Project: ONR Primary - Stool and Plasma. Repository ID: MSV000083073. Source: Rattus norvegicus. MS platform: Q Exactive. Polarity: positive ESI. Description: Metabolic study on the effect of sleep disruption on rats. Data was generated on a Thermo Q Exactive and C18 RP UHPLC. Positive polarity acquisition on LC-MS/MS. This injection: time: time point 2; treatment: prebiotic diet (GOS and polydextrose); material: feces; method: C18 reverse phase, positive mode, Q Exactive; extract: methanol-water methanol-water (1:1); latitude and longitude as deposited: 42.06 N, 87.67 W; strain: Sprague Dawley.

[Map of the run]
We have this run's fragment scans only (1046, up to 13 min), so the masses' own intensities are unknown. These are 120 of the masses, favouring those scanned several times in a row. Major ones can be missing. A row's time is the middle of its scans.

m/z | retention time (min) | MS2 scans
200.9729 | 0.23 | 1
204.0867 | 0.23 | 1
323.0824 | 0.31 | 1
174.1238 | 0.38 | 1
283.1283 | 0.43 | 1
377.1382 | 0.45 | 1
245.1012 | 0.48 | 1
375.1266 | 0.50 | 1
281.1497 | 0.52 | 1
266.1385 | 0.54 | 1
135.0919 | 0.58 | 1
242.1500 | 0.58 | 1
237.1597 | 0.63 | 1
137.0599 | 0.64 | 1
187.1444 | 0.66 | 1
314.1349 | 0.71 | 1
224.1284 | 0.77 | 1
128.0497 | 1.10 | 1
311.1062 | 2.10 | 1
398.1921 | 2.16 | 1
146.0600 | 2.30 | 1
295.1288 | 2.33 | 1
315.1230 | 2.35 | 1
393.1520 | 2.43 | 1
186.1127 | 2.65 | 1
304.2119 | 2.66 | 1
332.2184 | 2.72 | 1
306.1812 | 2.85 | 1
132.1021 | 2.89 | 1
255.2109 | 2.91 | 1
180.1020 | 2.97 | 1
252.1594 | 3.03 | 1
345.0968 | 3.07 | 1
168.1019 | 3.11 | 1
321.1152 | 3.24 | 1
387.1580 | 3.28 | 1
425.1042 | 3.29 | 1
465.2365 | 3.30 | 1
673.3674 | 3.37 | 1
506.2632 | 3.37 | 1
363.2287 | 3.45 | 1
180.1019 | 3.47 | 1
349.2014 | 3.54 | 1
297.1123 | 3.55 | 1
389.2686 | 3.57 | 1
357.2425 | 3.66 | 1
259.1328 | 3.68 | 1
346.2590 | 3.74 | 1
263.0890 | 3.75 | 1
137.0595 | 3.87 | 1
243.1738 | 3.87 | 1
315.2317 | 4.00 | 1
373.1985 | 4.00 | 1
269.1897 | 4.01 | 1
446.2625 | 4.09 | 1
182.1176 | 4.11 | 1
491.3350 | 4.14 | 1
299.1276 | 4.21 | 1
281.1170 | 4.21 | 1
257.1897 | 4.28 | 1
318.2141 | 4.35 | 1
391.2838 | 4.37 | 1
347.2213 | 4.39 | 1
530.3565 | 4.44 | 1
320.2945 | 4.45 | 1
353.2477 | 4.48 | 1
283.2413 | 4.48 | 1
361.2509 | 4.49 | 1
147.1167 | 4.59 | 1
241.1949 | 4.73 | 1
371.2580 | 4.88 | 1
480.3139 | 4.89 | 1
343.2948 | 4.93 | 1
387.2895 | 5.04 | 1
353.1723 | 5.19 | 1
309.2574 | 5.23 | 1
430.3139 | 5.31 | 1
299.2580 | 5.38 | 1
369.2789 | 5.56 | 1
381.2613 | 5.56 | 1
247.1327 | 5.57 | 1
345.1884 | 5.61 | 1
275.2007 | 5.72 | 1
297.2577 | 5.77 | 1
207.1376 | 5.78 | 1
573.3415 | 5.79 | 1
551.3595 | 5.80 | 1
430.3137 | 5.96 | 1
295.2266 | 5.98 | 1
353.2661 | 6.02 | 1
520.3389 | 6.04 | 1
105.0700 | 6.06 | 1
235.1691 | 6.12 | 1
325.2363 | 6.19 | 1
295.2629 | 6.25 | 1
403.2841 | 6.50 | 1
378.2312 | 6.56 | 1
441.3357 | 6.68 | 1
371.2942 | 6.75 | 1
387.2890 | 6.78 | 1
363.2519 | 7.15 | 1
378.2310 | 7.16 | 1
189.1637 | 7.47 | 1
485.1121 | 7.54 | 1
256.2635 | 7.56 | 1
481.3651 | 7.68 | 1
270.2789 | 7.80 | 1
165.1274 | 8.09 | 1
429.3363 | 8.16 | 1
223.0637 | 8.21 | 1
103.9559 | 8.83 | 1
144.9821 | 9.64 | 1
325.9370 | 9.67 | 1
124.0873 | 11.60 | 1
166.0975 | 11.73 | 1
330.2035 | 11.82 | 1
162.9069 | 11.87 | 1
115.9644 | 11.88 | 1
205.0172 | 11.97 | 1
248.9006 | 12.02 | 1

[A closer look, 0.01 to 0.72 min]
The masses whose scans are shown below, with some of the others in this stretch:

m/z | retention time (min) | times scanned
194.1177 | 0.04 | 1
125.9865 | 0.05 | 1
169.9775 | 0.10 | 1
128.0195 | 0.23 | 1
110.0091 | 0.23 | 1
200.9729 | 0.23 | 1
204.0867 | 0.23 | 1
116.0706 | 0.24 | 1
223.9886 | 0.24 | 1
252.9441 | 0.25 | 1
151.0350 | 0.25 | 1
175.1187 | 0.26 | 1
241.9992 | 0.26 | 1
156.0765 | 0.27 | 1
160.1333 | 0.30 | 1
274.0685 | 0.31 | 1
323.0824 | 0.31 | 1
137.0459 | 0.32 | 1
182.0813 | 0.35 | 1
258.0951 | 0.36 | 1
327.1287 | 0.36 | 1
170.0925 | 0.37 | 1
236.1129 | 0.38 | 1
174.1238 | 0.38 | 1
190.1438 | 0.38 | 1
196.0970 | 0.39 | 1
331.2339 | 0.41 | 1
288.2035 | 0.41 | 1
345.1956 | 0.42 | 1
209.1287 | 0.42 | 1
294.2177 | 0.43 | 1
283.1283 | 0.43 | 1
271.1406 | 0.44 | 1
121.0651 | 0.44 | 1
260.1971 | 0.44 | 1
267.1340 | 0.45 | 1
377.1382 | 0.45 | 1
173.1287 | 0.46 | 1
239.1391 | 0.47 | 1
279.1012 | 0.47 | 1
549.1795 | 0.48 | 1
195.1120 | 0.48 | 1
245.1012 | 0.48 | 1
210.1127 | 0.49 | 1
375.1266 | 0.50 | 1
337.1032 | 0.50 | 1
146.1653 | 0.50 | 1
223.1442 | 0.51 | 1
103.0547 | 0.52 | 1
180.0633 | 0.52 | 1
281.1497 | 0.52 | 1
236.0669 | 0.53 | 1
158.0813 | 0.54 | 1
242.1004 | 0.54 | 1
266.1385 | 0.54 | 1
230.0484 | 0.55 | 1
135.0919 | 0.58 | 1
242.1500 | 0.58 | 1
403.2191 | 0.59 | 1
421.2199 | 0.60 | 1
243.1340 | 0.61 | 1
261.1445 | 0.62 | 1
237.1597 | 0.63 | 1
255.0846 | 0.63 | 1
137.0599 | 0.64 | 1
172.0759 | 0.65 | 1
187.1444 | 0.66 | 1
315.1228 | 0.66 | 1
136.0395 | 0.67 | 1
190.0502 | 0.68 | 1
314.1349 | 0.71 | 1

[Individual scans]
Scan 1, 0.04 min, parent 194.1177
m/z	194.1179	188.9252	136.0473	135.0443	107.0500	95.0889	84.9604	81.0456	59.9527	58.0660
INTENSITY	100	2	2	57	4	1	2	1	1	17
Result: Tentatively (4-carboxyphenyl)methyl-trimethylazanium, C[N+](C)(C)Cc1ccc(C(=O)O)cc1 (C11H16NO2, [M]+).
Ranked candidates for C11H16NO2 [M]+:
- (4-carboxyphenyl)methyl-trimethylazanium, C[N+](C)(C)Cc1ccc(C(=O)O)cc1 (57%)
- (3-carboxyphenyl)methyl-trimethylazanium, C[N+](C)(C)Cc1cccc(C(=O)O)c1 (6%)
- not listed (37%)
Assigned peaks:
- 194.1179 C11H16NO2+ (precursor)
- 135.0443 C8H7O2+
- 107.0500 C7H7O+
- 58.0660 C3H8N+

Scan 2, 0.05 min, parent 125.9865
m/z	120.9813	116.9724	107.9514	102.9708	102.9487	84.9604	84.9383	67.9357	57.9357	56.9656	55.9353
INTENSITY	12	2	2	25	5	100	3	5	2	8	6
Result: Likely inorganic or metal-containing ion.

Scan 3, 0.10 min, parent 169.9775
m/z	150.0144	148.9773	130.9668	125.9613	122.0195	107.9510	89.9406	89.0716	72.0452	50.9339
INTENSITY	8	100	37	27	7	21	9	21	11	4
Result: Likely inorganic or metal-containing ion.

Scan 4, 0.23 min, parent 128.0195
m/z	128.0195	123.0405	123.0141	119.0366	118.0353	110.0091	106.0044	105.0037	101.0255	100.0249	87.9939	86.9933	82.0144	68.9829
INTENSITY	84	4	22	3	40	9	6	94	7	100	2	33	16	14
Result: Reads as magnesium adduct ion (MgC3H6NO3+).

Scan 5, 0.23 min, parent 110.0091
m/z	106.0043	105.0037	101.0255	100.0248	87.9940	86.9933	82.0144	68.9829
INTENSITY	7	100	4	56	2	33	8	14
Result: Reads as magnesium adduct ion (MgC3H4NO2+).

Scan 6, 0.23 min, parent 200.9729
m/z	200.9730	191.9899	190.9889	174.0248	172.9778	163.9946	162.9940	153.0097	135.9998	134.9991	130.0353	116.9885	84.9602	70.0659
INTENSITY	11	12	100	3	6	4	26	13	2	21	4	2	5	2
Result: Reads as magnesium adduct ion (MgC8H3NO2S+).

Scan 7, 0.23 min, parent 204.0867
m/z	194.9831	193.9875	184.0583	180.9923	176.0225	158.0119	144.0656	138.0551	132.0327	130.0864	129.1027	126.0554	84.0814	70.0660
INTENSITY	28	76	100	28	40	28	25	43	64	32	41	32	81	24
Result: Ion formula C8H14NO5+; adduct and structure open. A better scan would help confirm this. Some main peaks are unassigned, so the spectrum may be mixed.

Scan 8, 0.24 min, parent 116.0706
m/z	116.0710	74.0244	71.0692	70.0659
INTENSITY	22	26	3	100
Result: Ion formula C5H10NO2+; adduct and structure open. Possibly formed in the source.
Assigned peaks:
- 116.0710 C5H10NO2+ (precursor)
- 74.0244 C2H4NO2+
- 70.0659 C4H8N+

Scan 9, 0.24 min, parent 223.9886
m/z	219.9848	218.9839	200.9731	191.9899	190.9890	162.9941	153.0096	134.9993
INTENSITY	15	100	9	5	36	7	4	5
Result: Likely metal adduct ion.

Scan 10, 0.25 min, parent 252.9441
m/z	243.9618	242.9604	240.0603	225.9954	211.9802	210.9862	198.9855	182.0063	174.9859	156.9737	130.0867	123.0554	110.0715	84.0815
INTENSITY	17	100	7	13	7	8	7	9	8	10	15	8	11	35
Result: No confident formula. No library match.

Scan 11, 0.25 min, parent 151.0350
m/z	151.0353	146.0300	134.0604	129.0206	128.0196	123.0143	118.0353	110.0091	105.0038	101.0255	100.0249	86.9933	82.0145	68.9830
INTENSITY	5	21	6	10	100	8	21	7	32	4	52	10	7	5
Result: Reads as magnesium adduct ion (MgC5H7N2O2+).

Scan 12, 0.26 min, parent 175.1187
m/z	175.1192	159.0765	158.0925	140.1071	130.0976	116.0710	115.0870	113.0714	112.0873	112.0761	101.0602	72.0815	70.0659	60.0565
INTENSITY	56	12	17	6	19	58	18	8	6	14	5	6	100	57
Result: Tentatively Arginine, NC(N)=NCCCC(N)C(=O)O (C6H14N4O2, [M+H]+). Likely class: Carboxylic acids and derivatives.
Ranked candidates for C6H14N4O2 [M+H]+:
- Arginine, NC(N)=NCCCC(N)C(=O)O (67%)
- not listed (33%)
Assigned peaks:
- 175.1192 C6H15N4O2+ (precursor)
- 158.0925 C6H12N3O2+
- 130.0976 C5H12N3O+
- 116.0710 C5H10NO2+
- 115.0870 C5H11N2O+
- 113.0714 C5H9N2O+
- 112.0873 C5H10N3+
- 72.0815 C4H10N+
- 70.0659 C4H8N+

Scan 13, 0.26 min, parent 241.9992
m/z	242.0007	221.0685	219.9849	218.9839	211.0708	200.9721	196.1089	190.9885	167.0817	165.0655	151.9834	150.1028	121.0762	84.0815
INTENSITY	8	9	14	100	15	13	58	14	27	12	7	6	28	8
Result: Likely inorganic or metal-containing ion. A better scan would help confirm this.

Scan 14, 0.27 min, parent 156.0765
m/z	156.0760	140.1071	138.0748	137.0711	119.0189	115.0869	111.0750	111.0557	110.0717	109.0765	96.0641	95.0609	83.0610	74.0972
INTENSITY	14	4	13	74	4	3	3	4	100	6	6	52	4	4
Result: [M+H]+ of C6H9N3O2, probably histidine, NC(Cc1c[nH]cn1)C(=O)O. Likely class: Carboxylic acids and derivatives.
Ranked candidates for C6H9N3O2 [M+H]+:
- histidine, NC(Cc1c[nH]cn1)C(=O)O (82%)
- not listed (18%)
Assigned peaks:
- 156.0760 C6H10N3O2+ (precursor)
- 110.0717 C5H8N3+ histidine immonium
- 95.0609 C5H7N2+
- 83.0610 C4H7N2+

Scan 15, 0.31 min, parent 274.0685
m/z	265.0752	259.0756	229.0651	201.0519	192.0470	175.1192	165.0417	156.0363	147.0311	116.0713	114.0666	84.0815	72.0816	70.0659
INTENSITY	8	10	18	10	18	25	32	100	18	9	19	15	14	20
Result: Ion formula C9H17KNO6+; adduct and structure open. This ion alone may not settle the call.

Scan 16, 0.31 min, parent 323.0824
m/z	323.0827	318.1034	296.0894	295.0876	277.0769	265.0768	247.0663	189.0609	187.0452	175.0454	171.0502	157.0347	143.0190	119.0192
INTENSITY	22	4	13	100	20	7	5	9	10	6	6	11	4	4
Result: Mass differences fit CO to 295.0876, CH2O2 to 277.0769. No confident formula. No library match.

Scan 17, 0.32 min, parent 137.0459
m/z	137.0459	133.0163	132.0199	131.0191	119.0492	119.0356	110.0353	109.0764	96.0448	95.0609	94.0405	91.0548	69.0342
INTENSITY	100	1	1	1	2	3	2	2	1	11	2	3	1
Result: Ion formula C5H5N4O+; adduct and structure open.

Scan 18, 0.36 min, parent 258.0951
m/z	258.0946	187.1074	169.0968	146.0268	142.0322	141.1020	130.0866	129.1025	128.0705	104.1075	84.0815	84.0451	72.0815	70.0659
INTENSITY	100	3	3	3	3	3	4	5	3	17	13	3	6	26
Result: Ion formula C9H17NNaO6+; adduct and structure open. This ion alone may not settle the call.
Assigned peaks:
- 258.0946 C9H17NNaO6+ (precursor)
- 130.0866 C6H12NO2+
- 128.0705 C6H10NO2+
- 104.1075 C5H14NO+
- 84.0815 C5H10N+
- 84.0451 C4H6NO+
- 72.0815 C4H10N+
- 70.0659 C4H8N+

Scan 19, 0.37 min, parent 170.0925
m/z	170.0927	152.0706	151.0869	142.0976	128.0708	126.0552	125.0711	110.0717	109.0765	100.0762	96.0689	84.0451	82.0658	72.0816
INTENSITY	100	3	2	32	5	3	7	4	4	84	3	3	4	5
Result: Ion C7H12N3O2+, likely [M+H]+ of C7H11N3O2; structure open.
Ranked candidates for C7H11N3O2 [M+H]+:
- 5-ethyl-2-imino-5-methyl-1,3-diazinane-4,6-dione, CCC1(C)C(=O)NC(=N)NC1=O (25%)
- not listed (75%)
Assigned peaks:
- 170.0927 C7H12N3O2+ (precursor)
- 142.0976 C6H12N3O+
- 128.0708 C6H10NO2+
- 125.0711 C6H9N2O+
- 110.0717 C5H8N3+
- 109.0765 C6H9N2+
- 100.0762 C5H10NO+
- 82.0658 C5H8N+
- 72.0816 C4H10N+

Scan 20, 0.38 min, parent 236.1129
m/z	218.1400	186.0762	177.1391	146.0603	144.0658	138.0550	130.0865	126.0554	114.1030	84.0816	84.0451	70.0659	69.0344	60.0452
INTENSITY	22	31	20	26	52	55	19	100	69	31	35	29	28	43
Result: [M+H]+ of C9H17NO6; a weak lead is Methyl 2-acetamido-2-deoxy-glucopyranoside, COC1OC(CO)C(O)C(O)C1NC(C)=O or something close to it. Likely class: Organooxygen compounds.
Ranked candidates for C9H17NO6 [M+H]+:
- Methyl 2-acetamido-2-deoxy-glucopyranoside, COC1OC(CO)C(O)C(O)C1NC(C)=O (21%)
- COC1C(O)C(CO)OC(O)C1NC(C)=O (4%)
- not listed (75%)
Assigned peaks:
- 186.0762 C8H12NO4+
- 146.0603 C9H8NO+
- 144.0658 C6H10NO3+
- 138.0550 C7H8NO2+
- 130.0865 C6H12NO2+
- 126.0554 C6H8NO2+
- 84.0816 C5H10N+
- 84.0451 C4H6NO+
- 70.0659 C4H8N+
- 69.0344 C4H5O+
- 60.0452 C2H6NO+

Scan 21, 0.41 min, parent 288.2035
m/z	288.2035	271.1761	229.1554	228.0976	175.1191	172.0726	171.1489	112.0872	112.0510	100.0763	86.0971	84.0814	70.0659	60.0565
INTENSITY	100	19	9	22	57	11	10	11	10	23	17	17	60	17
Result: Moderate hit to 2-(2-amino-5-carbamimidamidopentanamido)-3-methylpentanoic acid, O=C(O)C(NC(=O)C(N)CCCN=C(N)N)C(C)CC; C12H25N5O3 as [M+H]+. The formula is firmer than the structure. Could also be isoleucylarginine (CCC(C)C(N)C(=O)NC(CCCN=C(N)N)C(=O)O).
Assigned peaks:
- 288.2035 C12H26N5O3+ (precursor)
- 229.1554 C11H21N2O3+
- 175.1191 C6H15N4O2+
- 112.0872 C5H10N3+
- 86.0971 C5H12N+
- 84.0814 C5H10N+
- 70.0659 C4H8N+

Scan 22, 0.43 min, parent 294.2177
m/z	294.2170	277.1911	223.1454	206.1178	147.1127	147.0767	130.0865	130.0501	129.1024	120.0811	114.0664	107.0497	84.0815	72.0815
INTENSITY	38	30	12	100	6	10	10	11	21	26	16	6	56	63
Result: Ion C16H28N3O2+, likely [M+H]+ of C16H27N3O2; structure open.
Ranked candidates for C16H27N3O2 [M+H]+:
- NCCCCNCCCNC(=O)CCc1ccc(O)cc1 (in silico) (6%)
- NCCCCNCCCNC(=O)CCc1ccccc1O (in silico) (5%)
- not listed (89%)
Assigned peaks:
- 294.2170 C16H28N3O2+ (precursor)
- 277.1911 C16H25N2O2+
- 223.1454 C12H19N2O2+
- 206.1178 C12H16NO2+
- 147.1127 C6H15N2O2+
- 130.0865 C6H12NO2+
- 129.1024 C6H13N2O+
- 120.0811 C8H10N+
- 114.0664 C4H8N3O+
- 107.0497 C7H7O+
- 84.0815 C5H10N+
- 72.0815 C4H10N+

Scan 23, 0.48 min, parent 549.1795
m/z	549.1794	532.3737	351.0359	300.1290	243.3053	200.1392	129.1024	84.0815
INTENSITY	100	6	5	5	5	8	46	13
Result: Level 4: C26H23F2N8O4+.
Assigned peaks:
- 549.1794 C26H23F2N8O4+ (precursor)
- 129.1024 C6H13N2O+
- 84.0815 C5H10N+

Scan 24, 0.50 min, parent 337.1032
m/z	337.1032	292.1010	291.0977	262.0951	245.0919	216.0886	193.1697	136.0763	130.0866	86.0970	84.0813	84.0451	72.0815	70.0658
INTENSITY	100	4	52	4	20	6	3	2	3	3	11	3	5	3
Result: Ion formula probably C15H17N2O7+.
Assigned peaks:
- 337.1032 C15H17N2O7+ (precursor)
- 291.0977 C14H15N2O5+
- 245.0919 C13H13N2O3+
- 136.0763 C8H10NO+
- 130.0866 C6H12NO2+
- 86.0970 C5H12N+
- 84.0813 C5H10N+
- 84.0451 C4H6NO+
- 72.0815 C4H10N+
- 70.0658 C4H8N+

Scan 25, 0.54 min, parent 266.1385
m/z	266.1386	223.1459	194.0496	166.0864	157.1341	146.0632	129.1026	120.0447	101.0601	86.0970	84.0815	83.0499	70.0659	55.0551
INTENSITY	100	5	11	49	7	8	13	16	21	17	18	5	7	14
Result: Ion formula C14H20NO4+; adduct and structure open.
Assigned peaks:
- 266.1386 C14H20NO4+ (precursor)
- 166.0864 C9H12NO2+
- 120.0447 C7H6NO+
- 101.0601 C5H9O2+
- 86.0970 C5H12N+
- 84.0815 C5H10N+
- 83.0499 C5H7O+
- 70.0659 C4H8N+
- 55.0551 C4H7+

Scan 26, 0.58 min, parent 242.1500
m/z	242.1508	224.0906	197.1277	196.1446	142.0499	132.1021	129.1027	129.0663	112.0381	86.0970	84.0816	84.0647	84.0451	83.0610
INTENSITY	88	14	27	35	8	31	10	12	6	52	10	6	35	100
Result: Ion formula C11H20N3O3+; adduct and structure open. Likely class: Carboxylic acids and derivatives.
Assigned peaks:
- 242.1508 C11H20N3O3+ (precursor)
- 196.1446 C10H18N3O+
- 142.0499 C6H8NO3+
- 132.1021 C6H14NO2+
- 129.1027 C6H13N2O+
- 129.0663 C5H9N2O2+
- 86.0970 C5H12N+
- 84.0816 C5H10N+
- 84.0451 C4H6NO+
- 83.0610 C4H7N2+

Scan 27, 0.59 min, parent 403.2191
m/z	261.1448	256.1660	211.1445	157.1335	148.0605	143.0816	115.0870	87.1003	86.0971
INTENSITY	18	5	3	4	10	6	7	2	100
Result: Ion C17H31N4O7+, likely [M+H]+ of C17H30N4O7; structure open.
Assigned peaks:
- 261.1448 C11H21N2O5+
- 256.1660 C12H22N3O3+
- 148.0605 C5H10NO4+
- 143.0816 C6H11N2O2+
- 115.0870 C5H11N2O+
- 86.0971 C5H12N+

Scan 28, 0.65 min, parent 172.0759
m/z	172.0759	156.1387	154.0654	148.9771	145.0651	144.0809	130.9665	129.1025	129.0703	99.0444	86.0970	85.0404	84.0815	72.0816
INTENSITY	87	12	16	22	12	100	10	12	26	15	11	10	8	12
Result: Ion formula C11H10NO+; adduct and structure open.
Assigned peaks:
- 172.0759 C11H10NO+ (precursor)
- 154.0654 C11H8N+
- 145.0651 C10H9O+
- 144.0809 C10H10N+
- 129.0703 C10H9+

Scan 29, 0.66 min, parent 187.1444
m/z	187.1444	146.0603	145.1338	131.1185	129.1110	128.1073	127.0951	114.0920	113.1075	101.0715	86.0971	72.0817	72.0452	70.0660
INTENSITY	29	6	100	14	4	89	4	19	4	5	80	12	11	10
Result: [M+H]+, C9H18N2O2, CC(=O)NCCCCCNC(C)=O, N-(5-acetamidopentyl)acetamide [level 2].
Assigned peaks:
- 187.1444 C9H19N2O2+ (precursor)
- 145.1338 C7H17N2O+
- 131.1185 C6H15N2O+
- 128.1073 C7H14NO+
- 114.0920 C6H12NO+
- 86.0971 C5H12N+
- 72.0817 C4H10N+
- 72.0452 C3H6NO+

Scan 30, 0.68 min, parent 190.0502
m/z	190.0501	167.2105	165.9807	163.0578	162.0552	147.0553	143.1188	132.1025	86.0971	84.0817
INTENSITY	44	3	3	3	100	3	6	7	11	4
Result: Ion C10H8NO3+, likely [M+H]+ of C10H7NO3; structure open. Likely class: Quinolines and derivatives.
Assigned peaks:
- 190.0501 C10H8NO3+ (precursor)
- 162.0552 C9H8NO2+

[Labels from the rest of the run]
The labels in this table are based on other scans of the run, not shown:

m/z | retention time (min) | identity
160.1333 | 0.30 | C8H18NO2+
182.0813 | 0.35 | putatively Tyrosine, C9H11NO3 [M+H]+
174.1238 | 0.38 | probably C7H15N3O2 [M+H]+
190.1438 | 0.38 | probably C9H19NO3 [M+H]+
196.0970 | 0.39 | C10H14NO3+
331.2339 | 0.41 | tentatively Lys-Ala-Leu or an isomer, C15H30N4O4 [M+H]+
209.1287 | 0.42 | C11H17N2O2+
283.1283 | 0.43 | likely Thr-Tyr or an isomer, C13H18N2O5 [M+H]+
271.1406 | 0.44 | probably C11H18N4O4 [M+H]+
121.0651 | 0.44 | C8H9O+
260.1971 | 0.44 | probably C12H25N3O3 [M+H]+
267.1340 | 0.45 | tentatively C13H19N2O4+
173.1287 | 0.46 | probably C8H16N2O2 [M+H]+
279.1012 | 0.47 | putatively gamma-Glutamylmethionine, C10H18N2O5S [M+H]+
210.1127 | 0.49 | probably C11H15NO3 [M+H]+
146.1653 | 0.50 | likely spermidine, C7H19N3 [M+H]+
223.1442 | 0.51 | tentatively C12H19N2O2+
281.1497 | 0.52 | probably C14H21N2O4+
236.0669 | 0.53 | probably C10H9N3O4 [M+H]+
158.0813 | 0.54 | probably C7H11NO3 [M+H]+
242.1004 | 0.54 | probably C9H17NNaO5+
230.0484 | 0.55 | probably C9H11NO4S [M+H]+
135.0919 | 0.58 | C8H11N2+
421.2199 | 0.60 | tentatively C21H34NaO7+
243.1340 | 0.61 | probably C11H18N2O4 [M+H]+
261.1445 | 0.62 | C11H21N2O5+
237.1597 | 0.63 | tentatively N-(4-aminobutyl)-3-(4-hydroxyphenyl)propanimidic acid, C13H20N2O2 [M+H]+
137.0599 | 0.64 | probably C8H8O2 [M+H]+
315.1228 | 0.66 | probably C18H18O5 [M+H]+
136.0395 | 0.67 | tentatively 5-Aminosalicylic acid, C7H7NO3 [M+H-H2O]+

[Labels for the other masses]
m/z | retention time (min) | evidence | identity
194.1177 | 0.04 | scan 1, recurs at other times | tentatively (4-carboxyphenyl)methyl-trimethylazanium, C11H16NO2 [M]+, usually a lab contaminant (perhaps background, or a peak's tail)
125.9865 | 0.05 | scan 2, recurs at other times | probably an inorganic or metal-containing ion (perhaps background, or a peak's tail)
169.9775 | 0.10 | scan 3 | probably an inorganic or metal-containing ion
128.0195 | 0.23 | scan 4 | probably a magnesium adduct ion
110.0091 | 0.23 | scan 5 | probably a magnesium adduct ion
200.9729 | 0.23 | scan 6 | probably a magnesium adduct ion
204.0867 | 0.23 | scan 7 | probably C8H14NO5+ (the spectrum may be mixed)
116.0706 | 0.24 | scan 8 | C5H10NO2+
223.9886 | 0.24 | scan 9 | probably a metal adduct ion
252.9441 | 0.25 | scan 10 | unassigned
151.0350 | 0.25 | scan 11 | probably a magnesium adduct ion
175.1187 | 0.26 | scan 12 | tentatively Arginine, C6H14N4O2 [M+H]+
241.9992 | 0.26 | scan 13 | probably an inorganic or metal-containing ion
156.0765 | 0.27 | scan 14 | likely histidine, C6H9N3O2 [M+H]+
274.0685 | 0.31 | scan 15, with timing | probably [M+K]+ of the molecule that gives 236.1129 (tentatively Methyl 2-acetamido-2-deoxy-glucopyranoside or an isomer)
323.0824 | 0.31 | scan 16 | unassigned
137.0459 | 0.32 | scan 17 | probably C5H5N4O+
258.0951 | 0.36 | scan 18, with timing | probably [M+Na]+ of the molecule that gives 236.1129 (tentatively Methyl 2-acetamido-2-deoxy-glucopyranoside or an isomer)
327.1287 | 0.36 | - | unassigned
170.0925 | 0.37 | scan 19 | probably C7H11N3O2 [M+H]+
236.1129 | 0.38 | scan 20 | tentatively Methyl 2-acetamido-2-deoxy-glucopyranoside or an isomer, C9H17NO6 [M+H]+
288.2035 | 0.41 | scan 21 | tentatively 2-(2-amino-5-carbamimidamidopentanamido)-3-methylpentanoic acid or an isomer, C12H25N5O3 [M+H]+
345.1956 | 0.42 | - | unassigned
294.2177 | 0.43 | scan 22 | probably C16H27N3O2 [M+H]+
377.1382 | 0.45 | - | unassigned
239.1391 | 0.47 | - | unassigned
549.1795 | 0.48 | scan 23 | C26H23F2N8O4+
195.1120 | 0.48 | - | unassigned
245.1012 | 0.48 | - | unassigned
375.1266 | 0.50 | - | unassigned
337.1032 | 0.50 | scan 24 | tentatively C15H17N2O7+
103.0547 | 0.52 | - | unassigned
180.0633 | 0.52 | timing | probably [M+Na]+ of the molecule that gives 158.0813 (C7H11NO3)
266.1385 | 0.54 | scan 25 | C14H20NO4+
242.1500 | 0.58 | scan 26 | C11H20N3O3+
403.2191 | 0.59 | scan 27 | probably C17H30N4O7 [M+H]+
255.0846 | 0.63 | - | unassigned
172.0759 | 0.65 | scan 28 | C11H10NO+
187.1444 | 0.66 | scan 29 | putatively N-(5-acetamidopentyl)acetamide, C9H18N2O2 [M+H]+
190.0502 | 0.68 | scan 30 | probably C10H7NO3 [M+H]+
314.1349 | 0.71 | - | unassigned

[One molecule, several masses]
- At 0.38 min, 3 masses probably come from one molecule, tentatively Methyl 2-acetamido-2-deoxy-glucopyranoside or an isomer (C9H17NO6): 236.1129 [M+H]+, 258.0951 [M+Na]+ and 274.0685 [M+K]+.
- At 0.54 min, 2 masses probably come from one molecule, C7H11NO3: 158.0813 [M+H]+ and 180.0633 [M+Na]+.